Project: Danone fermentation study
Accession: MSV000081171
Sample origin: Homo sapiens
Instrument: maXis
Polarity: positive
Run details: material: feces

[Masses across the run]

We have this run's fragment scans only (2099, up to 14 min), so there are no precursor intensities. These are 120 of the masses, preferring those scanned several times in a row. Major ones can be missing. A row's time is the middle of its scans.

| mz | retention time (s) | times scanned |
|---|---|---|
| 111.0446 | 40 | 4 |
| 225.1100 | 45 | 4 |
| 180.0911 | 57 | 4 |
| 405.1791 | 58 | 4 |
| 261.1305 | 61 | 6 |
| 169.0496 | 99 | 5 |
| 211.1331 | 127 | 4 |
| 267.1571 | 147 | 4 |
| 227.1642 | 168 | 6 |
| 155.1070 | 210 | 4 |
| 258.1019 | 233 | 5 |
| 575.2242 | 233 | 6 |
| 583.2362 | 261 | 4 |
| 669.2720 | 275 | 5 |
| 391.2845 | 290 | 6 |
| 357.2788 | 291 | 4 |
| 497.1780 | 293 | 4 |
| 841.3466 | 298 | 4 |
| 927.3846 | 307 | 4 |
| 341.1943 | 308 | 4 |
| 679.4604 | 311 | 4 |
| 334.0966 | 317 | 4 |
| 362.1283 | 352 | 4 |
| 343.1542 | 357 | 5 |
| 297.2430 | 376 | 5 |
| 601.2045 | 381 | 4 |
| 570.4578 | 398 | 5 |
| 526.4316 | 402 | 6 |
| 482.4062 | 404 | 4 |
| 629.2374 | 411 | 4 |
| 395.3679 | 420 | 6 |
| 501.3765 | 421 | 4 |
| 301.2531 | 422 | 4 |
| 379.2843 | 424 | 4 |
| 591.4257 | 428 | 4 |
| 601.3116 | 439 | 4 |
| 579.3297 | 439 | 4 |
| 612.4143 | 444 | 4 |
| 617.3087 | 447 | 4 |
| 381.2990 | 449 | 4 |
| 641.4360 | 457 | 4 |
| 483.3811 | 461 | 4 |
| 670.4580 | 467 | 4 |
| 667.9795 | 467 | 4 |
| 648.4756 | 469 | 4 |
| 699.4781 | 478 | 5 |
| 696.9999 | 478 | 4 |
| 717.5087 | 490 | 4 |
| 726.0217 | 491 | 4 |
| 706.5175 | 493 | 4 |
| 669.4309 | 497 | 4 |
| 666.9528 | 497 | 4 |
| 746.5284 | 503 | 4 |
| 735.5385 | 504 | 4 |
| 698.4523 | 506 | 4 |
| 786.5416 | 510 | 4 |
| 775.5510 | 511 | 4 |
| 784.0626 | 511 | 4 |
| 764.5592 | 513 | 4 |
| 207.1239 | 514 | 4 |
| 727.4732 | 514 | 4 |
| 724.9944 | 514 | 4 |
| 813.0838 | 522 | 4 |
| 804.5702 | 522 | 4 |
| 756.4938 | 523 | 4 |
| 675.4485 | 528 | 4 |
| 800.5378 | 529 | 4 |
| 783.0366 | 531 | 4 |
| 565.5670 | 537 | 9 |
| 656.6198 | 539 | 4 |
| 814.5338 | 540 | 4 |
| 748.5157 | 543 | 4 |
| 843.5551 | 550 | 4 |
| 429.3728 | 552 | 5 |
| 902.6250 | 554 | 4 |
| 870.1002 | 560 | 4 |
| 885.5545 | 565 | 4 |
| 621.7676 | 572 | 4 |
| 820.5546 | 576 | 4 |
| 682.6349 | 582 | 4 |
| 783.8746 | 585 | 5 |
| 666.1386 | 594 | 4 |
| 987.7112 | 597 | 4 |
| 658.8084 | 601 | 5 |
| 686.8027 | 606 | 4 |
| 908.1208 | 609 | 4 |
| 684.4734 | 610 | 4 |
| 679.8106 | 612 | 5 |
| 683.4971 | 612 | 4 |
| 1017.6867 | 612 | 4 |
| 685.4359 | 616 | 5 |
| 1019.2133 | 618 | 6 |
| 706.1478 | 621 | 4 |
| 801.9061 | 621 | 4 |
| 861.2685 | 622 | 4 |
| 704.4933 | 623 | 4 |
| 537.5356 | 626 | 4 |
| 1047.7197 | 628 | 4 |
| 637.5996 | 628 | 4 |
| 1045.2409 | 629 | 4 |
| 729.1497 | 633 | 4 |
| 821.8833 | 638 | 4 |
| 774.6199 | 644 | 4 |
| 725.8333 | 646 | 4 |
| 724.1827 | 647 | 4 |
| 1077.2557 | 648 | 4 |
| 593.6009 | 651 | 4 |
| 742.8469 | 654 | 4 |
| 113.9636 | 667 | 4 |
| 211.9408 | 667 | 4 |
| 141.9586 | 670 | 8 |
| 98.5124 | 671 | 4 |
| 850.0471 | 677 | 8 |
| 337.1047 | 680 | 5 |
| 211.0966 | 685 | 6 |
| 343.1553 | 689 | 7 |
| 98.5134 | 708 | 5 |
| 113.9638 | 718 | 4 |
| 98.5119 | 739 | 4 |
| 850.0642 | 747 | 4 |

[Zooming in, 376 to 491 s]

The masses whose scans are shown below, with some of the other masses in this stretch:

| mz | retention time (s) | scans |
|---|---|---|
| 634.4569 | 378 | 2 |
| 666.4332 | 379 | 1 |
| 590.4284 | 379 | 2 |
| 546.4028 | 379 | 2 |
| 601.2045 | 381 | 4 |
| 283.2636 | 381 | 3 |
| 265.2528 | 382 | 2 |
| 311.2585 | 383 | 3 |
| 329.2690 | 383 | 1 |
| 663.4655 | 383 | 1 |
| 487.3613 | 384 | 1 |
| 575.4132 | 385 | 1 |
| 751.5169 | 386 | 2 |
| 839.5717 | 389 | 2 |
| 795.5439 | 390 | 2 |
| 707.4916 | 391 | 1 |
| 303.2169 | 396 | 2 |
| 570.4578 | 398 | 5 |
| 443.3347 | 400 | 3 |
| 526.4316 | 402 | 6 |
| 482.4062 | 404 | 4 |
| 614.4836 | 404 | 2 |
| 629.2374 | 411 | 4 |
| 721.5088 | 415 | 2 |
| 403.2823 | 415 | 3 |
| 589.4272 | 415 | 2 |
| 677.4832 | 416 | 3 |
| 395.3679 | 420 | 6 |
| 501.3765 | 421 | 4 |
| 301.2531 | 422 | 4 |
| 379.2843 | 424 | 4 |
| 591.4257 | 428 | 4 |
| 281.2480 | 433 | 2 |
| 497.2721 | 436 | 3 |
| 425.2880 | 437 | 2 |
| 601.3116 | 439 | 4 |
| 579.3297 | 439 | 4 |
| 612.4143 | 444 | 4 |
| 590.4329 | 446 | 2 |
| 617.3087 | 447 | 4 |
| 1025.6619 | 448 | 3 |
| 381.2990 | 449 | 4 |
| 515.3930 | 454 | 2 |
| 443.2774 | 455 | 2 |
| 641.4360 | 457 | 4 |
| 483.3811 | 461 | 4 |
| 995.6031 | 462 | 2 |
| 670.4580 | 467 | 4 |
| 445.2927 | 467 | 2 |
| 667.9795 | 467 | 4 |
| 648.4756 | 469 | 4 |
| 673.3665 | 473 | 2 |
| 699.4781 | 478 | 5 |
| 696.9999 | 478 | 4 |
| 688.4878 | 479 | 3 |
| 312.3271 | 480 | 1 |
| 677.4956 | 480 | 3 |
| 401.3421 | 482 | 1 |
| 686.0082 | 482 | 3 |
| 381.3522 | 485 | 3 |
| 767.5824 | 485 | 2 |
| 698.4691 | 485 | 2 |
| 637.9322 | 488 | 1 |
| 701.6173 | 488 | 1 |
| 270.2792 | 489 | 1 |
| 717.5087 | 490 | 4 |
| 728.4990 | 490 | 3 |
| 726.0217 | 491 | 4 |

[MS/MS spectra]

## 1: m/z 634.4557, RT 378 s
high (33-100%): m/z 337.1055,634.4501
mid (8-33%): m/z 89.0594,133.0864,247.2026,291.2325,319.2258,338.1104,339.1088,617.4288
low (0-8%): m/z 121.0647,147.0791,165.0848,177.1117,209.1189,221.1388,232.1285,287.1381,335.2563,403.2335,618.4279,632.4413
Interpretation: Tentative composition C33H64NO10+. This scan alone may not settle the call.

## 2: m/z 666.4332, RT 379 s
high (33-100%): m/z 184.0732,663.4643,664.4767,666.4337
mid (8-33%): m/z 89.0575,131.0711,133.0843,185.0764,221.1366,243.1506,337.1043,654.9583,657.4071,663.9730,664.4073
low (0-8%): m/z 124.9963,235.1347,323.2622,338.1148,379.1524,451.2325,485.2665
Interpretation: Composition C33H65NO10P+; not identified further. This scan alone may not settle the call.

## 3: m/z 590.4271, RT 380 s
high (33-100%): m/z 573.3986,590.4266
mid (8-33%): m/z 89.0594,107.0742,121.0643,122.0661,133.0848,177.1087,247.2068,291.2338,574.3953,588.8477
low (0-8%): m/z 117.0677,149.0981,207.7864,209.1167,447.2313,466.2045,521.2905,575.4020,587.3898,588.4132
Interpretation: Tentative composition C31H60NO9+.

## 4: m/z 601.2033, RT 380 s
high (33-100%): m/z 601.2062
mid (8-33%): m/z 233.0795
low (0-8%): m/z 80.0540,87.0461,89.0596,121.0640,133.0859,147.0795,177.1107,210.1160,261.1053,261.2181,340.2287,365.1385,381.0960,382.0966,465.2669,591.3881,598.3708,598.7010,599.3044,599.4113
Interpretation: Tentative composition C32H34NaO10+. This scan alone may not settle the call.

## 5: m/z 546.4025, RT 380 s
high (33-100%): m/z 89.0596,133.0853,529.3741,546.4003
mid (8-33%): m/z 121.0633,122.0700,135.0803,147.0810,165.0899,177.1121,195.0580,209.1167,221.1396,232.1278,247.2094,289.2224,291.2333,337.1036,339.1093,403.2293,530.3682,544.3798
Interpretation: Composition C29H56NO8+; not identified further. This scan alone may not settle the call.
Peaks:
- 546.4003 = precursor
- 530.3682 = C28H52NO8+ loss of CH4
- 529.3741 = C29H53O8+ loss of NH3
- 209.1167 = C12H17O3+
- 165.0899 = C10H13O2+
- 147.0810 = C10H11O+
- 135.0803 = C9H11O+
Structure candidates for C29H52O8 [M+NH4]+, most likely first:
- CCCCCCCCCc1ccc(OCCOCCOCCOCCOCCOCCOCCO)cc1 0.32
- CCCCCCCCCc1ccccc1OCCOCCOCCOCCOCCOCCOCCO 0.03
- something else 0.65

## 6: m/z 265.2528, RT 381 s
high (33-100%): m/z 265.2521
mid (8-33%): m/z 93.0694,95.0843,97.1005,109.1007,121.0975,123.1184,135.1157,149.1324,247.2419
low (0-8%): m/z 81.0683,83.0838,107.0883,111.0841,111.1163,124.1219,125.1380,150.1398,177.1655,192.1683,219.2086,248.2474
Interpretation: Composition C18H33O+; not identified further. This scan alone may not settle the call.
Peaks:
- 265.2521 = precursor
- 247.2419 = C18H31+ loss of H2O
- 149.1324 = C11H17+
- 135.1157 = C10H15+
- 111.1163 = C8H15+
- 109.1007 = C8H13+
- 97.1005 = C7H13+
- 93.0694 = C7H9+

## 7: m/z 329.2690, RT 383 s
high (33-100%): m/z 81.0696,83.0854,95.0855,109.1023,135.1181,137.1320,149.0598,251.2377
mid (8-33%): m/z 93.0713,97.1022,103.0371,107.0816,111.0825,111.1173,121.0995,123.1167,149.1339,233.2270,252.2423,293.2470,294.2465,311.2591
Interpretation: [M+H]+ of C19H36O4; a weak lead is Avocadene 1-acetate, C=CCCCCCCCCCCCC(O)CC(O)COC(C)=O or something close to it.
Peaks:
- 311.2591 = C19H35O3+ loss of H2O
- 293.2470 = C19H33O2+ loss of 2 H2O
- 251.2377 = C17H31O+ loss of C2H6O3
- 233.2270 = C17H29+
- 137.1320 = C10H17+
- 123.1167 = C9H15+
- 111.1173 = C8H15+
- 95.0855 = C7H11+
- 83.0854 = C6H11+
- 81.0696 = C6H9+

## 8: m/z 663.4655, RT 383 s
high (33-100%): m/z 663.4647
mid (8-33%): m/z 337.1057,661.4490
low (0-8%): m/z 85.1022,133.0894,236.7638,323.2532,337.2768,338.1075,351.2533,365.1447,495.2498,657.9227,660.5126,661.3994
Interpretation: Tentative composition C33H68NaO11+. Another ion of the same compound would help confirm this.

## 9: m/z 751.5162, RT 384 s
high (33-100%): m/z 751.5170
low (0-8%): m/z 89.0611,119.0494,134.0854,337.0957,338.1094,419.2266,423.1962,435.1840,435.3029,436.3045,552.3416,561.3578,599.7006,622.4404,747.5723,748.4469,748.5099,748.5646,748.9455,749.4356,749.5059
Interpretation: Tentative composition C37H76NaO13+. Another ion of the same compound would help confirm this.

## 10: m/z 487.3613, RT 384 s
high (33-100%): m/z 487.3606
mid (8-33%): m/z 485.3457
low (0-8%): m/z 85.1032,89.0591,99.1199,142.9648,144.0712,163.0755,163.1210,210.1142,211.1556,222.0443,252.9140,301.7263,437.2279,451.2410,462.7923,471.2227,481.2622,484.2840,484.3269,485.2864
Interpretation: Tentative composition C25H52NaO7+. Another ion of the same compound would help confirm this.

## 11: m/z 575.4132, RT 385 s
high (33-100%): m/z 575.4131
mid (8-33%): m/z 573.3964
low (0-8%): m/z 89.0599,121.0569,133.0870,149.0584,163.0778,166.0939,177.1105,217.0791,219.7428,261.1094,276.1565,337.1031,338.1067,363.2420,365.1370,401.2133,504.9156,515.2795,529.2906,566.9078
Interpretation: Tentative composition C29H60NaO9+. Another ion of the same compound would help confirm this.

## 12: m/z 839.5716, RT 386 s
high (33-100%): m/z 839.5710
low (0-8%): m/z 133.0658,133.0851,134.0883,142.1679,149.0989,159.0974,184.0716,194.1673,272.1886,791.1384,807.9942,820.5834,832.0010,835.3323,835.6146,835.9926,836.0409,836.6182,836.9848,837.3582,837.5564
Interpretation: Tentative composition C41H84NaO15+. Another ion of the same compound would help confirm this.

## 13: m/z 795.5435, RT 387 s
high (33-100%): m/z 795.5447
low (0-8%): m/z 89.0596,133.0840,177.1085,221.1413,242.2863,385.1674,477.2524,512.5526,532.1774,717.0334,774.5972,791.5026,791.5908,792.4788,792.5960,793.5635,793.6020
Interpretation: Tentative composition C39H80NaO14+. Another ion of the same compound would help confirm this.

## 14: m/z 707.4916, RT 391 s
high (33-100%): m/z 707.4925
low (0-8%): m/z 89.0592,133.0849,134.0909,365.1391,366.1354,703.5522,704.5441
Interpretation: Tentative composition C35H72NaO12+. Another ion of the same compound would help confirm this.

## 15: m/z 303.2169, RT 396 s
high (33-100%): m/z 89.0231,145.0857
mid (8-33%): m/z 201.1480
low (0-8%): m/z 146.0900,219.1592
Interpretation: [M+H]+ of C16H30O5, probably dibutyl 2-butoxybutanedioate, CCCCOC(=O)CC(OCCCC)C(=O)OCCCC.
Peaks:
- 219.1592 = C11H23O4+ loss of C5H8O
- 201.1480 = C11H21O3+
- 145.0857 = C7H13O3+
- 89.0231 = C3H5O3+
Structure candidates for C16H30O5 [M+H]+, most likely first:
- dibutyl 2-butoxybutanedioate, CCCCOC(=O)CC(OCCCC)C(=O)OCCCC 0.72
- bis(2-methylpropyl) 2-(2-methylpropoxy)butanedioate, CC(C)COC(=O)CC(OCC(C)C)C(=O)OCC(C)C 0.03
- something else 0.25

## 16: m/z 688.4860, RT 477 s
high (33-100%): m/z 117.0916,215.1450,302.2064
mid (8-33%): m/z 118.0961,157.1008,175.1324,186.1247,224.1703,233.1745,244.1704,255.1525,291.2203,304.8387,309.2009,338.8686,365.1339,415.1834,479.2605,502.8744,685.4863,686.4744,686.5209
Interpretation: Small ions: 157.1008 C12H13+, 117.0916 C6H13O2+. Formula: undetermined. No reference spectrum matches.

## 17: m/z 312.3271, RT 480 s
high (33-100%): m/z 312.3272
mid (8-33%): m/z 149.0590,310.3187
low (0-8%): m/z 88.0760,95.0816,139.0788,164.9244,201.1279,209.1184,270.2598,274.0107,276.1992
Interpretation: Composition C20H42NO+; not identified further. This scan alone may not settle the call.

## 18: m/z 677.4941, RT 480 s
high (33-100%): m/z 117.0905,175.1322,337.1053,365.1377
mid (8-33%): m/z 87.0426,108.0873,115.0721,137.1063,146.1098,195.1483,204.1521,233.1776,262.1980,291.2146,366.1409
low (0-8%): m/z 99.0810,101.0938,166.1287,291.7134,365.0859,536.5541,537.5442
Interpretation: Tentative composition C40H69O8+. This scan alone may not settle the call.

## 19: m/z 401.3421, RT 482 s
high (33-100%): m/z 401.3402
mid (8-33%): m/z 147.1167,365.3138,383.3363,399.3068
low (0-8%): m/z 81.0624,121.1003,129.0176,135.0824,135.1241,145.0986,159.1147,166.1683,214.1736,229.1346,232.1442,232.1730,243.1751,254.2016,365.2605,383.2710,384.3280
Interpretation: Tentative composition C27H45O2+.

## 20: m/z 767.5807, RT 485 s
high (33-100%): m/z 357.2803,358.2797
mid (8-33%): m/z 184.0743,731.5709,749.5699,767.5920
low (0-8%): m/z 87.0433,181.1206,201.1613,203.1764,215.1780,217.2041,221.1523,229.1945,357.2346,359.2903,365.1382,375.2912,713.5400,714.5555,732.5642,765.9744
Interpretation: Likely formula C48H78O7 ([M+H]+, ion C48H79O7+).
Peaks:
- 749.5699 = C48H77O6+ loss of H2O
- 365.1382 = C22H21O5+
- 357.2803 = C24H37O2+
- 229.1945 = C17H25+
- 221.1523 = C14H21O2+
- 215.1780 = C16H23+
- 87.0433 = C4H7O2+
Structure candidates for C48H78O7 [M+H]+, most likely first:
- CC(CCC(=O)OC1CCC2(C)C(C1)CC(O)C1C2CCC2(C)C(C(C)CCC(=O)O)CCC12)C1CCC2C3C(O)CC4CC(O)CCC4(C)C3CCC12C 0.14
- CC(CCC(=O)OC(=O)CCC(C)C1CCC2C3C(O)CC4CC(O)CCC4(C)C3CCC12C)C1CCC2C3C(O)CC4CC(O)CCC4(C)C3CCC12C 0.08
- something else 0.78

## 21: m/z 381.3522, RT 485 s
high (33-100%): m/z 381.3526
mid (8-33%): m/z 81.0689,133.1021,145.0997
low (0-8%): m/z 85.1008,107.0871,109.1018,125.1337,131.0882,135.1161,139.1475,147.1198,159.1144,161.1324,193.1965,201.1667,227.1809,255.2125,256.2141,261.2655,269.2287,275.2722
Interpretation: Tentative composition C28H45+.

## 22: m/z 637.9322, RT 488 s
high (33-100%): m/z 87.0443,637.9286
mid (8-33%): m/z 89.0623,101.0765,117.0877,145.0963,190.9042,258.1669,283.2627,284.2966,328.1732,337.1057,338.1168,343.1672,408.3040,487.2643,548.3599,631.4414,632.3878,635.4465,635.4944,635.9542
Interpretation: Small ions: 145.0963 C6H13N2O2+, 87.0443 C4H7O2+. Formula: undetermined. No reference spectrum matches.

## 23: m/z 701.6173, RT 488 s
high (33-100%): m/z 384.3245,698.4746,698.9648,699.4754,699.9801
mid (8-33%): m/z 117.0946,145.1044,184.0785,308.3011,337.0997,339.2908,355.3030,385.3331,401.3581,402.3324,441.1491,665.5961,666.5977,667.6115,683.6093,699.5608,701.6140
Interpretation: Tentative composition C44H81N2O4+. Much of the strong signal is not assigned to this ion.

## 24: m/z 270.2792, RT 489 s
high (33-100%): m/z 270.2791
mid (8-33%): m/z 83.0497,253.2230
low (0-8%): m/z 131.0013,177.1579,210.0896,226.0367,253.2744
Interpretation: Tentative composition C17H36NO+.

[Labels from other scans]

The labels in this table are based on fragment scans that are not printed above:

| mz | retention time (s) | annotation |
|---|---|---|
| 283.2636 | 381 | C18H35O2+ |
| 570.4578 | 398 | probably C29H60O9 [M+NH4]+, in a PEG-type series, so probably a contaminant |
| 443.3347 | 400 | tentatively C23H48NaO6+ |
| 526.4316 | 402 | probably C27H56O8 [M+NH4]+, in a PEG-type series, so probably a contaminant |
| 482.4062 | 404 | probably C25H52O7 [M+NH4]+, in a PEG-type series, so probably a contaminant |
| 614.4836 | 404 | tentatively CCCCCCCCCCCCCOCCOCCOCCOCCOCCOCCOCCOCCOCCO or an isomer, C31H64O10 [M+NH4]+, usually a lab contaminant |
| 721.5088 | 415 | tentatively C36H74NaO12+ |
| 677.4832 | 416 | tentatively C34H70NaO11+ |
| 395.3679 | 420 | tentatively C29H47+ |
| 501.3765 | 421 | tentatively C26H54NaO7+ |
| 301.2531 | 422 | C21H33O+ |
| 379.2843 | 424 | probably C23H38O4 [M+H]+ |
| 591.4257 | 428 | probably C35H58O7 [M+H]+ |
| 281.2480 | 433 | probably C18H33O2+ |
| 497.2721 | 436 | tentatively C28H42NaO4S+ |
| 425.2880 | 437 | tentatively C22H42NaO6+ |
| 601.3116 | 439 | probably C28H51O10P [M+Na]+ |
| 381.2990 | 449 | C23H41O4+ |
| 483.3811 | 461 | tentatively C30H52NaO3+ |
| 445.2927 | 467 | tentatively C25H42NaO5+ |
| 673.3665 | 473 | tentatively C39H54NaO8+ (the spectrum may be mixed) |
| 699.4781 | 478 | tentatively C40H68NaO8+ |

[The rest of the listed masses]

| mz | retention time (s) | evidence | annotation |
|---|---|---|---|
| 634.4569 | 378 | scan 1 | tentatively C33H64NO10+, in a PEG-type series, so probably a contaminant |
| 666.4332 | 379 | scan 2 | probably C33H65NO10P+ |
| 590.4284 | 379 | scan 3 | tentatively C31H60NO9+, in a PEG-type series, so probably a contaminant |
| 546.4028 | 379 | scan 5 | probably C29H56NO8+, in a PEG-type series, so probably a contaminant |
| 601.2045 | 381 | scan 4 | tentatively C32H34NaO10+ |
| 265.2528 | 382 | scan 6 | probably C18H33O+ |
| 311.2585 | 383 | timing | probably [M+H-H2O]+ of the molecule that gives 329.2690 (tentatively Avocadene 1-acetate or an isomer) |
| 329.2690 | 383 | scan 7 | tentatively Avocadene 1-acetate or an isomer, C19H36O4 [M+H]+ |
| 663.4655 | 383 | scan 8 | tentatively C33H68NaO11+ |
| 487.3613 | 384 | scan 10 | tentatively C25H52NaO7+ |
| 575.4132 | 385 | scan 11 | tentatively C29H60NaO9+ |
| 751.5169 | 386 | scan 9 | tentatively C37H76NaO13+ |
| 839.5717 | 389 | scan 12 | tentatively C41H84NaO15+ |
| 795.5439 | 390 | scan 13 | tentatively C39H80NaO14+ |
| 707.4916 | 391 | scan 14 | tentatively C35H72NaO12+ |
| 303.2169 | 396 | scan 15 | likely dibutyl 2-butoxybutanedioate, C16H30O5 [M+H]+, usually a lab contaminant |
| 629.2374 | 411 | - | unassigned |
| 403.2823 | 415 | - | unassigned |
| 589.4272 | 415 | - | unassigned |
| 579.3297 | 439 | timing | probably [M+H]+ of the molecule that gives 601.3116 (C28H51O10P) |
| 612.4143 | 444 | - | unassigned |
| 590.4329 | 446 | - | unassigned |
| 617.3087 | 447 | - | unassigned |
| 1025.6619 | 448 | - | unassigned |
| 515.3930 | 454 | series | likely an ethoxylated polymer, in a series with steps of C2H4O |
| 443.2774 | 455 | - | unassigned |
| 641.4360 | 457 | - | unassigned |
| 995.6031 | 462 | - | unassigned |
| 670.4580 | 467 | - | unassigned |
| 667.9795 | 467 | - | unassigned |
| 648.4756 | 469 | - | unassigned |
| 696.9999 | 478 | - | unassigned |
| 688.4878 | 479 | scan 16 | unassigned |
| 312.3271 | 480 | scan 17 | probably C20H42NO+ |
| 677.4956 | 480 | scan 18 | tentatively C40H69O8+ |
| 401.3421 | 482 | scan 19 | tentatively C27H45O2+ |
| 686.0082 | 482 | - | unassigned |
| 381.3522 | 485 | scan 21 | tentatively C28H45+ |
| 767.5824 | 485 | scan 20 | probably C48H78O7 [M+H]+ |
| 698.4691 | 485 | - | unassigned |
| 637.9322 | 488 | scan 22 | unassigned |
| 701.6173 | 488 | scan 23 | tentatively C44H81N2O4+ (the spectrum may be mixed) |
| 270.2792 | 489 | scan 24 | tentatively C17H36NO+ |
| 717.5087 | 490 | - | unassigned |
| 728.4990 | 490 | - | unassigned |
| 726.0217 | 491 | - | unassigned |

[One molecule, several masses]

- At 383 s, 2 masses probably come from one molecule, tentatively Avocadene 1-acetate or an isomer (C19H36O4): 329.2690 [M+H]+ and 311.2585 [M+H-H2O]+.
- At 439 s, 2 masses probably come from one molecule, C28H51O10P: 601.3116 [M+Na]+ and 579.3297 [M+H]+.